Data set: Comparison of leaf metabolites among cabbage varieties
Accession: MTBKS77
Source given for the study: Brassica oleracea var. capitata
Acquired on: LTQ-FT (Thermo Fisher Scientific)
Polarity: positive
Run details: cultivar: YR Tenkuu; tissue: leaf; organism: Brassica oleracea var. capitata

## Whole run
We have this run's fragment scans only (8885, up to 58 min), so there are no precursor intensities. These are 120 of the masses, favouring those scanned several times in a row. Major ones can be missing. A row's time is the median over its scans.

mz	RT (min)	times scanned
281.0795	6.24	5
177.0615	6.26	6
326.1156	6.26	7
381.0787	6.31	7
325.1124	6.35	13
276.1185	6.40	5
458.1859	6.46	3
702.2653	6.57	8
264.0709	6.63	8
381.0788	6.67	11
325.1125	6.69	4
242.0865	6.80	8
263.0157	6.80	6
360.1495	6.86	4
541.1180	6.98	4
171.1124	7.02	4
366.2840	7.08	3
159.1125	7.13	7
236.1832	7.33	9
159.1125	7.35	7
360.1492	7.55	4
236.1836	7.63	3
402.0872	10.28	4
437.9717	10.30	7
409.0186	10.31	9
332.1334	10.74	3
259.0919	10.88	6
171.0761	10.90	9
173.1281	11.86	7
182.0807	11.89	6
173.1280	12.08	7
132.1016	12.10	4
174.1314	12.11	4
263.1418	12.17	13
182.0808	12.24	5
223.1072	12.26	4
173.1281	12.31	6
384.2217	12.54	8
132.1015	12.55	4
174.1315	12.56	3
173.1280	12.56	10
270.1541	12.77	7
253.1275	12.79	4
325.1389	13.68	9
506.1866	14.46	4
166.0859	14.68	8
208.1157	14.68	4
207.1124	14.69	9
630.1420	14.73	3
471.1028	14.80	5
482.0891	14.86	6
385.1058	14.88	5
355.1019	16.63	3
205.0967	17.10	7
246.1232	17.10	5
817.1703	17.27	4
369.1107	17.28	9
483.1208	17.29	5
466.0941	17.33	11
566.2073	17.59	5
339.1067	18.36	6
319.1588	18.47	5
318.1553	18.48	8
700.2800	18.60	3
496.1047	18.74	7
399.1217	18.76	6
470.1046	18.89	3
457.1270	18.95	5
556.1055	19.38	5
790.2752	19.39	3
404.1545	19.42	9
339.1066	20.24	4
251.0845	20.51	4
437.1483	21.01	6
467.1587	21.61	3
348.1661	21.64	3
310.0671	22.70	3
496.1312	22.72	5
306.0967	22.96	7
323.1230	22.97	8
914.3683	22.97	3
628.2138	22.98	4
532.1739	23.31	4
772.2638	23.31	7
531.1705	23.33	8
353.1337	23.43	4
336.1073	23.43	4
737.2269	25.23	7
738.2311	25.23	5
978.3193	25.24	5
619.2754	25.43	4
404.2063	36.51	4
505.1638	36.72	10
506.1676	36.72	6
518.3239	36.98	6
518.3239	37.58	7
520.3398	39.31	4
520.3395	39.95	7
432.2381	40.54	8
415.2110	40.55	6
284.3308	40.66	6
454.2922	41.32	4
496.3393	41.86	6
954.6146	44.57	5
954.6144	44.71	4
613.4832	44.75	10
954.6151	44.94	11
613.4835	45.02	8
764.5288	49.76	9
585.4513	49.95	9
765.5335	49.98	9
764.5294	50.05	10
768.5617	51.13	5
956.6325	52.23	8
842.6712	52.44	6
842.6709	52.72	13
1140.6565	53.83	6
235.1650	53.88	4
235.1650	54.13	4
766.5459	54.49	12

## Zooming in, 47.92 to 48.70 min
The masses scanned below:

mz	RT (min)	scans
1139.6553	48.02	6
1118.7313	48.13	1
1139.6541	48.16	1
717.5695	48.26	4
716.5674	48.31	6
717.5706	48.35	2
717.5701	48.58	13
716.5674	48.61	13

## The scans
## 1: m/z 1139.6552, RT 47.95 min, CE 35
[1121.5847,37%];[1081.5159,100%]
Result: Ion formula probably C60H92KN8O11+. This ion alone may not settle the call. Some main peaks are unassigned, so the spectrum may be mixed.

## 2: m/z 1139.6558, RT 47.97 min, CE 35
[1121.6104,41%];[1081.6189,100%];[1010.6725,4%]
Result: Ion formula probably C60H92KN8O11+. This ion alone may not settle the call.

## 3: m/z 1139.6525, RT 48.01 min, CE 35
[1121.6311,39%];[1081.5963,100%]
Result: Likely Aureobasidin A, CCC(C)C1NC(=O)C2CCCN2C(=O)C(Cc2ccccc2)N(C)C(=O)C(Cc2ccccc2)NC(=O)C(C(C)C)N(C)C(=O)C(C(C)CC)OC(=O)C(C(C)(C)O)N(C)C(=O)C(CC(C)C)NC(=O)C(C(C)C)N(C)C1=O or a close isomer (C60H92N8O11, [M+K]+). This ion alone may not settle the call. Confidence 0.73.
Peak formulas, by exact mass:
- 1081.5963: C58H86KN6O11+ (C2H6N2 lost)
- 1121.6311: C60H90KN8O10+ (H2O lost)

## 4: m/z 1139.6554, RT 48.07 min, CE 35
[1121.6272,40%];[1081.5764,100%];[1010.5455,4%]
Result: Likely Aureobasidin A, CCC(C)C1NC(=O)C2CCCN2C(=O)C(Cc2ccccc2)N(C)C(=O)C(Cc2ccccc2)NC(=O)C(C(C)C)N(C)C(=O)C(C(C)CC)OC(=O)C(C(C)(C)O)N(C)C(=O)C(CC(C)C)NC(=O)C(C(C)C)N(C)C1=O or a close isomer (C60H92N8O11, [M+K]+). This ion alone may not settle the call. Confidence 0.73.
Peak formulas, by exact mass:
- 1081.5764: C56H82KN8O11+ (C4H10 lost)

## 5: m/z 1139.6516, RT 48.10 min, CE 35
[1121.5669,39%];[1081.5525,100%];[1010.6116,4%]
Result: Ion formula probably C60H92KN8O11+. This ion alone may not settle the call. Some main peaks are unassigned, so the spectrum may be mixed.

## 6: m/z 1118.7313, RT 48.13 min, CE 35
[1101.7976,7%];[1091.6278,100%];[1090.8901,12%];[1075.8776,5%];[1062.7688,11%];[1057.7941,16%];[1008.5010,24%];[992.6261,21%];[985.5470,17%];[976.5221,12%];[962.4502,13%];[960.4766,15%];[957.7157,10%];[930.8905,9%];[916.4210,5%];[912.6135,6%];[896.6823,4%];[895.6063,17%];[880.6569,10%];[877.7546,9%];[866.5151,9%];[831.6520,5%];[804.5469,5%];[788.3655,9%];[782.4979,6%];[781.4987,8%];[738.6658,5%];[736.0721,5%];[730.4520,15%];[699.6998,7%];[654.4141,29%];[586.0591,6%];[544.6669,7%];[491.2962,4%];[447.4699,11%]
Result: Ion formula probably C60H96N9O11+. This ion alone may not settle the call. Some main peaks are unassigned, so the spectrum may be mixed.

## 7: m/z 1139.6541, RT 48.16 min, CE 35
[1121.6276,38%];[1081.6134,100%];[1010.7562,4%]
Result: [M+K]+ of C60H92N8O11; a weak lead is Aureobasidin A, CCC(C)C1NC(=O)C2CCCN2C(=O)C(Cc2ccccc2)N(C)C(=O)C(Cc2ccccc2)NC(=O)C(C(C)C)N(C)C(=O)C(C(C)CC)OC(=O)C(C(C)(C)O)N(C)C(=O)C(CC(C)C)NC(=O)C(C(C)C)N(C)C1=O or something close to it. This ion alone may not settle the call. Confidence 0.67.

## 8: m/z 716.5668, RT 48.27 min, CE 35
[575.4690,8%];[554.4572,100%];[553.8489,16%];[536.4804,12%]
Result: Ion formula probably C40H78NO9+. A better scan would help confirm this. Confidence 0.69.
Peak formulas, by exact mass:
- 536.4804: C37H62NO+

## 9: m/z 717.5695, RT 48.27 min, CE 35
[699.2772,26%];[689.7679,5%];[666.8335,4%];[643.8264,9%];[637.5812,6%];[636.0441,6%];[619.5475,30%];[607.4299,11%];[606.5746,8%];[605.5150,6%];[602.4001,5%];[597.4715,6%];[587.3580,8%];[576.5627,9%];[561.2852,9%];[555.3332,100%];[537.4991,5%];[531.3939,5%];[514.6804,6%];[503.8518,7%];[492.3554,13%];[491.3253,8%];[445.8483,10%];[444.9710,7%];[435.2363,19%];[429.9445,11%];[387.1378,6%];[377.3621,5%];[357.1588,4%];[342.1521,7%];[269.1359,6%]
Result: Ion formula probably C40H78NO9+. The selected precursor is its M+1 isotope peak.

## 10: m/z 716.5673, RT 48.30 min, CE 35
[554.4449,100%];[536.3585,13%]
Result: Ion formula probably C40H78NO9+. A better scan would help confirm this. Confidence 0.69.
Peak formulas, by exact mass:
- 554.4449: C32H60NO6+

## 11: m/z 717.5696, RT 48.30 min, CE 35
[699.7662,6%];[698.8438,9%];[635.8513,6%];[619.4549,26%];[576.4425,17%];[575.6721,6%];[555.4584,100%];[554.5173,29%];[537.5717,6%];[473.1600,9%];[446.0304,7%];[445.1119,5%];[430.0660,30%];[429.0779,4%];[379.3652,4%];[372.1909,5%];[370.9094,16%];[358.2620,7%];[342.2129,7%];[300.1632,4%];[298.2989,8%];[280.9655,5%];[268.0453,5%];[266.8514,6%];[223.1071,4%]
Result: A weak lead: HexCer 34:1;O3, C40H77NO9, [M+H]+. The selected precursor is its M+1 isotope peak. Confidence 0.64.

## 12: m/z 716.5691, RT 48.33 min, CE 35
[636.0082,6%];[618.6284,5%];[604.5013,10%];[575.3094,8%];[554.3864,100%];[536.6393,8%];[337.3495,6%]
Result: Ion formula probably C40H78NO9+. A better scan would help confirm this. Some main peaks are unassigned, so the spectrum may be mixed.

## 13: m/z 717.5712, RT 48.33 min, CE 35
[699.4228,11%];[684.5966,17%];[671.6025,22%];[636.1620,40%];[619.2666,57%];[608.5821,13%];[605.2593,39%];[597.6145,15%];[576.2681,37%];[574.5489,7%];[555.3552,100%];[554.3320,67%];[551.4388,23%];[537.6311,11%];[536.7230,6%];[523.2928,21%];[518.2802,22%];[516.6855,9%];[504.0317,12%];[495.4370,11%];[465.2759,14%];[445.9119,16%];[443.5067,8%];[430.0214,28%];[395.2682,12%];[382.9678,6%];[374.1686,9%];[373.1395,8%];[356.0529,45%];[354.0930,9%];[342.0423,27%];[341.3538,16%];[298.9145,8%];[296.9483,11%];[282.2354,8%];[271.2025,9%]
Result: Ion formula probably C40H78NO9+. The selected precursor is its M+1 isotope peak.

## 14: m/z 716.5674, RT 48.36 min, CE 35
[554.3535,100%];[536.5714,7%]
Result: Ion formula probably C40H78NO9+. A better scan would help confirm this. Some main peaks are unassigned, so the spectrum may be mixed.

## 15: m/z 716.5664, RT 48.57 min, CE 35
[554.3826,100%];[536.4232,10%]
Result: Ion formula probably C40H78NO9+. A better scan would help confirm this. Some main peaks are unassigned, so the spectrum may be mixed.

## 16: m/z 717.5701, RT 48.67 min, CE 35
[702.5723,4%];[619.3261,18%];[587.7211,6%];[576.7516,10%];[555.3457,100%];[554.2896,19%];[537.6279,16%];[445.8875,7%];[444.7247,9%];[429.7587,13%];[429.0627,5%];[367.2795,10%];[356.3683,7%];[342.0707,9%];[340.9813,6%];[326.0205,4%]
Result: Ion formula probably C40H78NO9+. The selected precursor is its M+1 isotope peak.

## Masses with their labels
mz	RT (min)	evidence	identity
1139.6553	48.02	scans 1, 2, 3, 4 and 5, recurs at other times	likely Aureobasidin A or an isomer, C60H92N8O11 [M+K]+ (perhaps background, or a peak's tail)
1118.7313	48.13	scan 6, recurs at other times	tentatively C60H96N9O11+ (the spectrum may be mixed) (perhaps background, or a peak's tail)
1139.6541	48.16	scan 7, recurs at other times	tentatively Aureobasidin A or an isomer, C60H92N8O11 [M+K]+ (perhaps background, or a peak's tail)
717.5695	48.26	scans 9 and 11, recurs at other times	perhaps an isotope peak of C40H78NO9+ (perhaps background, or a peak's tail)
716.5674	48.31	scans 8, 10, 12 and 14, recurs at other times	tentatively C40H78NO9+ (perhaps background, or a peak's tail)
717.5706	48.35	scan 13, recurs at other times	perhaps an isotope peak of C40H78NO9+ (perhaps background, or a peak's tail)
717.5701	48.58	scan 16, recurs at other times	perhaps an isotope peak of C40H78NO9+ (perhaps background, or a peak's tail)
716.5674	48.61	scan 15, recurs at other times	tentatively C40H78NO9+ (the spectrum may be mixed) (perhaps background, or a peak's tail)